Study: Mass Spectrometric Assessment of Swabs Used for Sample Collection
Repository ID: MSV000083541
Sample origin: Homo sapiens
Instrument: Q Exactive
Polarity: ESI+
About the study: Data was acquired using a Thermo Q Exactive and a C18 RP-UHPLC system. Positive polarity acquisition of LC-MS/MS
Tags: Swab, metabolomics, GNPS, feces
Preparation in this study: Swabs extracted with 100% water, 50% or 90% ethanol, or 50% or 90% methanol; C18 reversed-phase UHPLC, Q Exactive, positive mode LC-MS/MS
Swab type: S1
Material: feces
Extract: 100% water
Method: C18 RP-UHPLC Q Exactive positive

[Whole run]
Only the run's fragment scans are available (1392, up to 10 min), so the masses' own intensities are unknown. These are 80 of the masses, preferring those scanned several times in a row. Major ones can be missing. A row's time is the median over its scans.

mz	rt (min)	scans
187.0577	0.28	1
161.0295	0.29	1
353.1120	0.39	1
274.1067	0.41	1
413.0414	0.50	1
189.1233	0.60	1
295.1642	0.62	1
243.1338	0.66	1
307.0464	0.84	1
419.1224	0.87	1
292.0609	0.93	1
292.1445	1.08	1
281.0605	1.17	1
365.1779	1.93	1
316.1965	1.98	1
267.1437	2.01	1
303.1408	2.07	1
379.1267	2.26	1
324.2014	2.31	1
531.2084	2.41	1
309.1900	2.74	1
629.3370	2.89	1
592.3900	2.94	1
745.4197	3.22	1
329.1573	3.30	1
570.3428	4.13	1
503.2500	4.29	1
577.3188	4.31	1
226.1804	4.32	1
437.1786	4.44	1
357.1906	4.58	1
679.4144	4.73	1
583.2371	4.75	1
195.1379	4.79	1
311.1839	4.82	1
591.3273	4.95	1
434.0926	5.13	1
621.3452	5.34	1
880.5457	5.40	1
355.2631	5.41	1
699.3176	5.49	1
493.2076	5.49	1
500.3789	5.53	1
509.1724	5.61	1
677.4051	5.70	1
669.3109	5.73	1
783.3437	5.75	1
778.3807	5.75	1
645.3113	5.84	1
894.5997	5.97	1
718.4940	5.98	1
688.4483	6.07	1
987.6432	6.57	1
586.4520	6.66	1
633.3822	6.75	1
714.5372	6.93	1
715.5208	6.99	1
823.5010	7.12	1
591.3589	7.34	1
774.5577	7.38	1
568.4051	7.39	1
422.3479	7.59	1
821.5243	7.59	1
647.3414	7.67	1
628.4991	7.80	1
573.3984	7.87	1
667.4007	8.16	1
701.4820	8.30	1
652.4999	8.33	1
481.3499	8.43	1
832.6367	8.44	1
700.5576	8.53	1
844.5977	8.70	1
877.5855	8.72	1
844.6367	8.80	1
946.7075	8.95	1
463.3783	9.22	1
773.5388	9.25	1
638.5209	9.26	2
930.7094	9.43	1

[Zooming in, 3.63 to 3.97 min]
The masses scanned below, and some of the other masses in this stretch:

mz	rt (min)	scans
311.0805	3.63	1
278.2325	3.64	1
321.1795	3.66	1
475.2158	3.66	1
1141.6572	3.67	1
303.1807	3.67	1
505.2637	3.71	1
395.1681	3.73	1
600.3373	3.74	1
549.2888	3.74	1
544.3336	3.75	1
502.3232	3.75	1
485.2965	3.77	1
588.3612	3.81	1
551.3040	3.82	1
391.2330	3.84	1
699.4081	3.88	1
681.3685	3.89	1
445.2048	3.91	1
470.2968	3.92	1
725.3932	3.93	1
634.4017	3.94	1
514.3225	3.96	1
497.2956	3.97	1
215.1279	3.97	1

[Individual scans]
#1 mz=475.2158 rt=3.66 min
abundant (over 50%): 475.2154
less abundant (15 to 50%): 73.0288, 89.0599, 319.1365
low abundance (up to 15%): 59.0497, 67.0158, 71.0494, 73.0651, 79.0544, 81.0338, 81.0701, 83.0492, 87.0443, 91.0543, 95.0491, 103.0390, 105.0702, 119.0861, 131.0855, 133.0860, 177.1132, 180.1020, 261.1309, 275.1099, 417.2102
Low-mass fragments fit 131.0855 C10H11+, 105.0702 C8H9+, 95.0491 C6H7O+, 91.0543 C7H7+, 89.0599 C4H9O2+, 87.0443 C4H7O2+, 83.0492 C5H7O+, 81.0338 C5H5O+, 79.0544 C6H7+, 73.0288 C3H5O2+. Often a marker: 89.0599 (polyethylene glycol unit); isomers are possible. Formula: undetermined. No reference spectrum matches.

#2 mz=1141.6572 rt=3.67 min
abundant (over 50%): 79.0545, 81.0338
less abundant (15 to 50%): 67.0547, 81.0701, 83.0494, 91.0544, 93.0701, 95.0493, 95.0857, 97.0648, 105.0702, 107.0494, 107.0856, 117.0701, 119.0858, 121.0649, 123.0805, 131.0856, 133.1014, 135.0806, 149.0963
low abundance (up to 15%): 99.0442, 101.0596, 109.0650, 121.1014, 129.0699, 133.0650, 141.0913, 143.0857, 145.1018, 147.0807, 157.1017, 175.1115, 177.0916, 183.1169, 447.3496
[M+Na]+ of C50H102O26; best candidate, uncertain: OCCOCCOCCOCCOCCOCCOCCOCCOCCOCCOCCOCCOCCOCCOCCOCCOCCOCCOCCOCCOCCOCCOCCOCCOCCO. This ion alone may not settle the call. Confidence 0.57.
Annotated peaks: 183.1169 C14H15+ | 177.0916 C11H13O2+ | 175.1115 C12H15O+ | 157.1017 C12H13+ | 149.0963 C10H13O+ | 147.0807 C10H11O+ | 145.1018 C11H13+ | 143.0857 C11H11+ | 141.0913 C8H13O2+ | 135.0806 C9H11O+ | 133.0650 C9H9O+ | 131.0856 C10H11+ | 129.0699 C10H9+ | 123.0805 C8H11O+ | 121.1014 C9H13+ | 121.0649 C8H9O+ | 119.0858 C9H11+ | 117.0701 C9H9+ | 109.0650 C7H9O+ | 107.0856 C8H11+ | 107.0494 C7H7O+ | 105.0702 C8H9+ | 101.0596 C5H9O2+ | 99.0442 C5H7O2+ | 97.0648 C6H9O+ | 95.0857 C7H11+ | 95.0493 C6H7O+ | 93.0701 C7H9+ | 91.0544 C7H7+ | 83.0494 C5H7O+ | 81.0701 C6H9+ | 81.0338 C5H5O+ | 79.0545 C6H7+ | 67.0547 C5H7+

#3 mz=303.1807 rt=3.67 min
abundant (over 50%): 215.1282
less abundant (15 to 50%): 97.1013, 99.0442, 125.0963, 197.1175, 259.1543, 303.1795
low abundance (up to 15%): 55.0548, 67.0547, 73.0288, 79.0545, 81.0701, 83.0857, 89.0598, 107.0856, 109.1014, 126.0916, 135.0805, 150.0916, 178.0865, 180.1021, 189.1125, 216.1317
Ion C15H27O6+, likely [M+H]+ of C15H26O6; structure open. Confidence 0.89.
Ranked candidates for C15H26O6 [M+H]+: 0.17 O=C1CCCCCCCC(=O)OCCOCCOCCO1 (in silico) | 0.83 none of these
Annotated peaks: 303.1795 C15H27O6+ (precursor) | 259.1543 C13H23O5+ (C2H4O lost) | 215.1282 C11H19O4+ (C4H8O2 lost) | 197.1175 C11H17O3+ | 135.0805 C9H11O+ | 125.0963 C8H13O+ | 107.0856 C8H11+ | 99.0442 C5H7O2+ | 97.1013 C7H13+ | 89.0598 C4H9O2+ | 83.0857 C6H11+ | 79.0545 C6H7+ | 73.0288 C3H5O2+ | 67.0547 C5H7+ | 55.0548 C4H7+

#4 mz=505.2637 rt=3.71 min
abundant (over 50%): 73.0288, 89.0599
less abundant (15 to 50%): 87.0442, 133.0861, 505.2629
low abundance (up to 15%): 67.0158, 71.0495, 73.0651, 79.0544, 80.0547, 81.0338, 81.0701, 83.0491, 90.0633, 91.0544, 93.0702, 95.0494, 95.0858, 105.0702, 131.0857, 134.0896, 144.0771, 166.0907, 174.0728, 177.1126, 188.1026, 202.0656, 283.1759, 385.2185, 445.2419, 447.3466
Low-mass fragments fit 89.0599 C4H9O2+, 87.0442 C4H7O2+, 83.0491 C5H7O+, 81.0338 C5H5O+, 79.0544 C6H7+, 73.0651 C4H9O+, 73.0288 C3H5O2+, 71.0495 C4H7O+. Often a marker: 89.0599 (polyethylene glycol unit); isomers are possible. Formula: undetermined. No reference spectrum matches.

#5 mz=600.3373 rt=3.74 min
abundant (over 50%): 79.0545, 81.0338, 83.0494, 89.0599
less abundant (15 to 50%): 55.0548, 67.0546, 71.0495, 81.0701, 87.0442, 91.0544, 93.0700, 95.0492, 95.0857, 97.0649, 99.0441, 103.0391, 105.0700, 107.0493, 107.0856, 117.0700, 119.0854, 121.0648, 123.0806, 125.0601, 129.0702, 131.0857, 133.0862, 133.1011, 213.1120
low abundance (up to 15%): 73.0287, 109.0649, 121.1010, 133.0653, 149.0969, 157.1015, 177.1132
Ion formula probably C30H50NO11+. Confidence 0.62.
Annotated peaks: 213.1120 C11H17O4+ | 157.1015 C12H13+ | 149.0969 C10H13O+ | 133.0653 C9H9O+ | 131.0857 C10H11+ | 129.0702 C10H9+ | 125.0601 C7H9O2+ | 123.0806 C8H11O+ | 121.1010 C9H13+ | 121.0648 C8H9O+ | 119.0854 C9H11+ | 117.0700 C9H9+ | 109.0649 C7H9O+ | 107.0856 C8H11+ | 107.0493 C7H7O+ | 105.0700 C8H9+ | 103.0391 C4H7O3+ | 99.0441 C5H7O2+ | 97.0649 C6H9O+ | 95.0857 C7H11+ | 95.0492 C6H7O+ | 93.0700 C7H9+ | 91.0544 C7H7+ | 89.0599 C4H9O2+ | 87.0442 C4H7O2+ | 83.0494 C5H7O+ | 81.0701 C6H9+ | 81.0338 C5H5O+ | 79.0545 C6H7+ | 73.0287 C3H5O2+ | 71.0495 C4H7O+ | 67.0546 C5H7+ | 55.0548 C4H7+

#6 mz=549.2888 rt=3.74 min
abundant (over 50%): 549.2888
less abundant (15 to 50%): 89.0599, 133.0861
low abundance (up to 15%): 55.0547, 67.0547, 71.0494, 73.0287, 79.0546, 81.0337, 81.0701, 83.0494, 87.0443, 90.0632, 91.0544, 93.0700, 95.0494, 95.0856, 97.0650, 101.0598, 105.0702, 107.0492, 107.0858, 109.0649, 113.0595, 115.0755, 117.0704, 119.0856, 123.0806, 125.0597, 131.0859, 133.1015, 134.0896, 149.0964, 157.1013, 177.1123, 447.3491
[M+Na]+ of C24H46O12; best candidate, uncertain: O=C(CCCCCCC(=O)OCCOCCOCCOCCO)OCCOCCOCCOCCO. This ion alone may not settle the call. Confidence 0.65.
Annotated peaks: 549.2888 C24H46NaO12+ (precursor) | 157.1013 C12H13+ | 149.0964 C10H13O+ | 131.0859 C10H11+ | 125.0597 C7H9O2+ | 123.0806 C8H11O+ | 119.0856 C9H11+ | 117.0704 C9H9+ | 115.0755 C6H11O2+ | 113.0595 C6H9O2+ | 109.0649 C7H9O+ | 107.0858 C8H11+ | 107.0492 C7H7O+ | 105.0702 C8H9+ | 101.0598 C5H9O2+ | 97.0650 C6H9O+ | 95.0856 C7H11+ | 95.0494 C6H7O+ | 93.0700 C7H9+ | 91.0544 C7H7+ | 89.0599 C4H9O2+ | 87.0443 C4H7O2+ | 83.0494 C5H7O+ | 81.0701 C6H9+ | 81.0337 C5H5O+ | 79.0546 C6H7+ | 73.0287 C3H5O2+ | 71.0494 C4H7O+ | 67.0547 C5H7+ | 55.0547 C4H7+

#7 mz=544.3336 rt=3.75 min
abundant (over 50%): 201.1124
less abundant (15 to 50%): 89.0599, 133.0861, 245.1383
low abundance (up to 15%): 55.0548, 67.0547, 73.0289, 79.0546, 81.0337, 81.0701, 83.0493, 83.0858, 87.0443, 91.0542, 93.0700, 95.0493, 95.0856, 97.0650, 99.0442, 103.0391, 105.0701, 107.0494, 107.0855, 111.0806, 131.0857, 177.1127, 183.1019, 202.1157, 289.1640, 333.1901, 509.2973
Comes out with scan 6, and together they fit one molecule, C24H46O12, as [M+Na]+ there and [M+NH4]+ here. [M+NH4]+ of C24H46O12; best candidate, uncertain: O=C(CCCCCCC(=O)OCCOCCOCCOCCO)OCCOCCOCCOCCO. Confidence 0.58.
Ranked candidates for C24H46O12 [M+NH4]+: 0.58 O=C(CCCCCCC(=O)OCCOCCOCCOCCO)OCCOCCOCCOCCO | 0.42 none of these
Annotated peaks: 289.1640 C14H25O6+ | 245.1383 C12H21O5+ | 201.1124 C10H17O4+ | 183.1019 C10H15O3+ | 131.0857 C10H11+ | 111.0806 C7H11O+ | 105.0701 C8H9+ | 99.0442 C5H7O2+ | 95.0856 C7H11+ | 95.0493 C6H7O+ | 93.0700 C7H9+ | 91.0542 C7H7+ | 89.0599 C4H9O2+ | 87.0443 C4H7O2+ | 83.0858 C6H11+ | 83.0493 C5H7O+ | 81.0701 C6H9+ | 81.0337 C5H5O+ | 79.0546 C6H7+ | 73.0289 C3H5O2+ | 67.0547 C5H7+

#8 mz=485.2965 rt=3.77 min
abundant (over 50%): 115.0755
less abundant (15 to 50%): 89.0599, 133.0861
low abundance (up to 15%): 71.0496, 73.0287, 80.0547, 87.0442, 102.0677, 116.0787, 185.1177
Ion formula probably C22H45O11+. This ion alone may not settle the call. Confidence 0.64.
Annotated peaks: 115.0755 C6H11O2+ | 89.0599 C4H9O2+ | 87.0442 C4H7O2+ | 73.0287 C3H5O2+ | 71.0496 C4H7O+

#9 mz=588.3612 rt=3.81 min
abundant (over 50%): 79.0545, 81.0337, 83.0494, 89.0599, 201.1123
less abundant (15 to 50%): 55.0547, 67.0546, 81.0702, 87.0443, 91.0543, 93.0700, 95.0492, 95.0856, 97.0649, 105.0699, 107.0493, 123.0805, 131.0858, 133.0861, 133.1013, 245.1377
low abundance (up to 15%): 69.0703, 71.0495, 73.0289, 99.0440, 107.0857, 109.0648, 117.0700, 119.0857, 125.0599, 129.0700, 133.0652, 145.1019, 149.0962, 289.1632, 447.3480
Ion formula probably C26H54NO13+. This scan alone may not settle the call. Confidence 0.72.
Ranked candidates for C26H50O13 [M+NH4]+: 0.12 O=C(CCCCCCC(=O)OCCOCCOCCOCCOCCO)OCCOCCOCCOCCO (in silico) | 0.88 none of these
Annotated peaks: 245.1377 C12H21O5+ | 201.1123 C10H17O4+ | 149.0962 C10H13O+ | 145.1019 C11H13+ | 133.0652 C9H9O+ | 131.0858 C10H11+ | 129.0700 C10H9+ | 125.0599 C7H9O2+ | 123.0805 C8H11O+ | 119.0857 C9H11+ | 117.0700 C9H9+ | 109.0648 C7H9O+ | 107.0857 C8H11+ | 107.0493 C7H7O+ | 105.0699 C8H9+ | 99.0440 C5H7O2+ | 97.0649 C6H9O+ | 95.0856 C7H11+ | 95.0492 C6H7O+ | 93.0700 C7H9+ | 91.0543 C7H7+ | 89.0599 C4H9O2+ | 87.0443 C4H7O2+ | 83.0494 C5H7O+ | 81.0702 C6H9+ | 81.0337 C5H5O+ | 79.0545 C6H7+ | 73.0289 C3H5O2+ | 71.0495 C4H7O+ | 69.0703 C5H9+ | 67.0546 C5H7+ | 55.0547 C4H7+

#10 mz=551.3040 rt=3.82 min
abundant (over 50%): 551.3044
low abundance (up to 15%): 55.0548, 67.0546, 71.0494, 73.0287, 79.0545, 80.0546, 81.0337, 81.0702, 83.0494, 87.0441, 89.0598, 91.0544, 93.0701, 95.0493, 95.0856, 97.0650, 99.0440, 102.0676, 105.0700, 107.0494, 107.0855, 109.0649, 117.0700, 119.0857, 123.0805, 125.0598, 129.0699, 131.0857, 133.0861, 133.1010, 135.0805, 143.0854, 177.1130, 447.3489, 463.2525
Ion C24H48NaO12+, likely [M+Na]+ of C24H48O12; structure open. This ion alone may not settle the call. Confidence 0.75.
Annotated peaks: 551.3044 C24H48NaO12+ (precursor) | 463.2525 C20H40NaO10+ (C4H8O2 lost) | 143.0854 C11H11+ | 135.0805 C9H11O+ | 131.0857 C10H11+ | 129.0699 C10H9+ | 125.0598 C7H9O2+ | 123.0805 C8H11O+ | 119.0857 C9H11+ | 117.0700 C9H9+ | 109.0649 C7H9O+ | 107.0855 C8H11+ | 107.0494 C7H7O+ | 105.0700 C8H9+ | 99.0440 C5H7O2+ | 97.0650 C6H9O+ | 95.0856 C7H11+ | 95.0493 C6H7O+ | 93.0701 C7H9+ | 91.0544 C7H7+ | 89.0598 C4H9O2+ | 87.0441 C4H7O2+ | 83.0494 C5H7O+ | 81.0702 C6H9+ | 81.0337 C5H5O+ | 79.0545 C6H7+ | 73.0287 C3H5O2+ | 71.0494 C4H7O+ | 67.0546 C5H7+ | 55.0548 C4H7+

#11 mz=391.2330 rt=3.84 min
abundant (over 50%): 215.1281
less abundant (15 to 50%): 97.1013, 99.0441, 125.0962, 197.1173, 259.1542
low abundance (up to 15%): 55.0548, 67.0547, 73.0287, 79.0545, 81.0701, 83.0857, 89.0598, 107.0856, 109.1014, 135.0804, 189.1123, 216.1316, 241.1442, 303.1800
Ion C19H35O8+, likely [M+H]+ of C19H34O8; structure open. Confidence 0.80.
Ranked candidates for C19H34O8 [M+H]+: 0.19 O=C1CCCCCCCC(=O)OCCOCCOCCOCCOCCO1 (in silico) | 0.81 none of these
Annotated peaks: 303.1800 C15H27O6+ (C4H8O2 lost) | 259.1542 C13H23O5+ | 215.1281 C11H19O4+ | 197.1173 C11H17O3+ | 125.0962 C8H13O+ | 107.0856 C8H11+ | 99.0441 C5H7O2+ | 97.1013 C7H13+ | 89.0598 C4H9O2+ | 83.0857 C6H11+ | 79.0545 C6H7+ | 73.0287 C3H5O2+ | 67.0547 C5H7+ | 55.0548 C4H7+

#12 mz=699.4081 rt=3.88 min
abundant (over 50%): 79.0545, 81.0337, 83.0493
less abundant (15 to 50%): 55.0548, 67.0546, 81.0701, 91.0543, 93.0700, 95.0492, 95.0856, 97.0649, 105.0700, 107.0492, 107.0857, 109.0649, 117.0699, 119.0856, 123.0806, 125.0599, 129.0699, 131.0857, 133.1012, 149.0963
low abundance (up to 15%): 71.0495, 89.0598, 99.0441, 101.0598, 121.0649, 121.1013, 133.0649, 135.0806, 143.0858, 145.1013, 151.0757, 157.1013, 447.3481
Ion formula probably C40H59O10+. Confidence 0.76.
Annotated peaks: 447.3481 C28H47O4+ | 157.1013 C12H13+ | 151.0757 C9H11O2+ | 149.0963 C10H13O+ | 145.1013 C11H13+ | 143.0858 C11H11+ | 135.0806 C9H11O+ | 133.0649 C9H9O+ | 131.0857 C10H11+ | 129.0699 C10H9+ | 125.0599 C7H9O2+ | 123.0806 C8H11O+ | 121.1013 C9H13+ | 121.0649 C8H9O+ | 119.0856 C9H11+ | 117.0699 C9H9+ | 109.0649 C7H9O+ | 107.0857 C8H11+ | 107.0492 C7H7O+ | 105.0700 C8H9+ | 101.0598 C5H9O2+ | 99.0441 C5H7O2+ | 97.0649 C6H9O+ | 95.0856 C7H11+ | 95.0492 C6H7O+ | 93.0700 C7H9+ | 91.0543 C7H7+ | 83.0493 C5H7O+ | 81.0701 C6H9+ | 81.0337 C5H5O+ | 79.0545 C6H7+ | 71.0495 C4H7O+ | 67.0546 C5H7+ | 55.0548 C4H7+

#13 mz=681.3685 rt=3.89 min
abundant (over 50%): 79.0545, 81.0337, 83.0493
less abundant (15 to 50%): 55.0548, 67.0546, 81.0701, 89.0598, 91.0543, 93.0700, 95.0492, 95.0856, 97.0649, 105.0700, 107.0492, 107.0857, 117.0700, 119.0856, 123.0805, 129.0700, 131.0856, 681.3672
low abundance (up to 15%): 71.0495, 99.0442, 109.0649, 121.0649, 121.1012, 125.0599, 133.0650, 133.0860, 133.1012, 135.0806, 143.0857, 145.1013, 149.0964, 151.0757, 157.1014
Ranked ion formulas (unconfirmed): C32H57O15+, score 0.81. If right, neutral C32H56O15, [M+H]+. If C32H57O15+: assigned product ions: 157.1014 C12H13+, 151.0757 C9H11O2+, 149.0964 C10H13O+, 145.1013 C11H13+, 143.0857 C11H11+, 135.0806 C9H11O+, 133.0650 C9H9O+, 131.0856 C10H11+, 129.0700 C10H9+, 125.0599 C7H9O2+, 123.0805 C8H11O+, 121.1012 C9H13+, 121.0649 C8H9O+, 119.0856 C9H11+, 117.0700 C9H9+, 109.0649 C7H9O+, 107.0857 C8H11+, 107.0492 C7H7O+, 105.0700 C8H9+, 99.0442 C5H7O2+, 97.0649 C6H9O+, 95.0856 C7H11+, 95.0492 C6H7O+, 93.0700 C7H9+, 91.0543 C7H7+, 89.0598 C4H9O2+, 83.0493 C5H7O+, 81.0701 C6H9+, 81.0337 C5H5O+, 79.0545 C6H7+, 71.0495 C4H7O+, 67.0546 C5H7+, 55.0548 C4H7+. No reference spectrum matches.

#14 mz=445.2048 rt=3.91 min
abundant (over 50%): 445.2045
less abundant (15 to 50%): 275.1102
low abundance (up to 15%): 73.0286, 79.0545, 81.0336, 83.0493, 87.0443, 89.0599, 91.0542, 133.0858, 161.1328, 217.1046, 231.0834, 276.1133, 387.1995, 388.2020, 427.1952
Ion C19H34NaO10+, likely [M+Na]+ of C19H34O10; structure open. Confidence 0.77.
Annotated peaks: 445.2045 C19H34NaO10+ (precursor) | 427.1952 C19H32NaO9+ (H2O lost) | 387.1995 C17H32NaO8+ (C2H2O2 lost) | 275.1102 C10H20NaO7+ | 231.0834 C8H16NaO6+ | 217.1046 C8H18NaO5+ | 161.1328 C12H17+ | 91.0542 C7H7+ | 89.0599 C4H9O2+ | 87.0443 C4H7O2+ | 83.0493 C5H7O+ | 81.0336 C5H5O+ | 79.0545 C6H7+ | 73.0286 C3H5O2+

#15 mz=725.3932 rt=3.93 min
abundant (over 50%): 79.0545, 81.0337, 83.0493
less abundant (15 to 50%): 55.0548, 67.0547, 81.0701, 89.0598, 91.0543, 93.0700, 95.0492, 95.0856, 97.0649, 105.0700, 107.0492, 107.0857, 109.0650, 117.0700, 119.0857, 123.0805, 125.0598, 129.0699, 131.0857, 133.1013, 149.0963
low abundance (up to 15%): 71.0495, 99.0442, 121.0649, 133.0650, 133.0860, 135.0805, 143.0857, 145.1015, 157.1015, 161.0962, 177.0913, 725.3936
Low-mass fragments fit 157.1015 C12H13+, 149.0963 C10H13O+, 145.1015 C11H13+, 143.0857 C11H11+, 135.0805 C9H11O+, 131.0857 C10H11+, 129.0699 C10H9+, 125.0598 C7H9O2+, 123.0805 C8H11O+, 121.0649 C8H9O+, 119.0857 C9H11+, 117.0700 C9H9+, 109.0650 C7H9O+, 107.0857 C8H11+, 107.0492 C7H7O+, 105.0700 C8H9+, 99.0442 C5H7O2+, 97.0649 C6H9O+, 95.0856 C7H11+, 95.0492 C6H7O+, 93.0700 C7H9+, 91.0543 C7H7+, 89.0598 C4H9O2+, 83.0493 C5H7O+, 81.0701 C6H9+, 81.0337 C5H5O+, 79.0545 C6H7+, 71.0495 C4H7O+, 67.0547 C5H7+, 55.0548 C4H7+. Often a marker: 91.0543 (benzyl or tropylium), 89.0598 (polyethylene glycol unit); isomers are possible. Ranked ion formulas (unconfirmed): C34H61O16+, score 0.31. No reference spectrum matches.

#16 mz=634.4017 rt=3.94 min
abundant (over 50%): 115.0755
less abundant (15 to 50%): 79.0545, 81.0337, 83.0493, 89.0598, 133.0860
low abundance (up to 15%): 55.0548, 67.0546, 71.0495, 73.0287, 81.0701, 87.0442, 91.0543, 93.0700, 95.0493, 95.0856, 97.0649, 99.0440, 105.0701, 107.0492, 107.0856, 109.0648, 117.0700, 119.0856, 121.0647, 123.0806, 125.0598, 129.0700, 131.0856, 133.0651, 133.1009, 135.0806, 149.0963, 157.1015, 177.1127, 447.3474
Low-mass fragments fit 131.0856 C10H11+, 123.0806 C8H11O+, 117.0700 C9H9+, 115.0755 C6H11O2+, 107.0492 C7H7O+, 105.0701 C8H9+, 97.0649 C6H9O+, 95.0856 C7H11+, 95.0493 C6H7O+, 93.0700 C7H9+, 91.0543 C7H7+, 89.0598 C4H9O2+, 87.0442 C4H7O2+, 83.0493 C5H7O+, 81.0701 C6H9+, 81.0337 C5H5O+, 79.0545 C6H7+, 71.0495 C4H7O+, 67.0546 C5H7+, 55.0548 C4H7+. Often a marker: 89.0598 (polyethylene glycol unit); isomers are possible. Formula: undetermined. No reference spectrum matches.

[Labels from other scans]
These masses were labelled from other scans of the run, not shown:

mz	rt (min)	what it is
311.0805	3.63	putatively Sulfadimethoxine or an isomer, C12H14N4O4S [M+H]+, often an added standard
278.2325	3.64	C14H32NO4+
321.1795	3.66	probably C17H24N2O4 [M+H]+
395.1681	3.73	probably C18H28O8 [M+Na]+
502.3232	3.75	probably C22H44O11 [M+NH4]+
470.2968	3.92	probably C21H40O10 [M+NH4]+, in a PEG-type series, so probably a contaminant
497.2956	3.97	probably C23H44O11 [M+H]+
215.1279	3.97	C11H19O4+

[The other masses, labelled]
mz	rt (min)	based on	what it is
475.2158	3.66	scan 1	unknown
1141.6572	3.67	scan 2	tentatively OCCOCCOCCOCCOCCOCCOCCOCCOCCOCCOCCOCCOCCOCCOCCOCCOCCOCCOCCOCCOCCOCCOCCOCCOCCO, C50H102O26 [M+Na]+, usually a lab contaminant
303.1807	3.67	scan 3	probably C15H26O6 [M+H]+
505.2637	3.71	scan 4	unknown
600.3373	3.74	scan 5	tentatively C30H50NO11+
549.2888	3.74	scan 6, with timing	probably [M+Na]+ of the molecule that gives 544.3336 (tentatively O=C(CCCCCCC(=O)OCCOCCOCCOCCO)OCCOCCOCCOCCO), usually a lab contaminant
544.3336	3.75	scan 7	tentatively O=C(CCCCCCC(=O)OCCOCCOCCOCCO)OCCOCCOCCOCCO, C24H46O12 [M+NH4]+, usually a lab contaminant
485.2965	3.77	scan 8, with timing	probably [M+H]+ of the molecule that gives 502.3232 (C22H44O11)
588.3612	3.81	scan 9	tentatively C26H54NO13+
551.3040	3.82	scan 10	probably C24H48O12 [M+Na]+
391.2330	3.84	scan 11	probably C19H34O8 [M+H]+
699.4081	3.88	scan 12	tentatively C40H59O10+
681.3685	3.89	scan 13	unknown
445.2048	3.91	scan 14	probably C19H34O10 [M+Na]+
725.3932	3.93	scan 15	unknown
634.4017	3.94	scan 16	unknown
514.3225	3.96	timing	probably [M+NH4]+ of the molecule that gives 497.2956 (C23H44O11)

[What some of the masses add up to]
- At 3.75 min, 2 masses probably come from one molecule, tentatively O=C(CCCCCCC(=O)OCCOCCOCCOCCO)OCCOCCOCCOCCO (C24H46O12), usually a lab contaminant: 544.3336 [M+NH4]+ and 549.2888 [M+Na]+.
- At 3.75 min, 2 masses probably come from one molecule, C22H44O11: 502.3232 [M+NH4]+ and 485.2965 [M+H]+.
- At 3.97 min, 2 masses probably come from one molecule, C23H44O11: 497.2956 [M+H]+ and 514.3225 [M+NH4]+.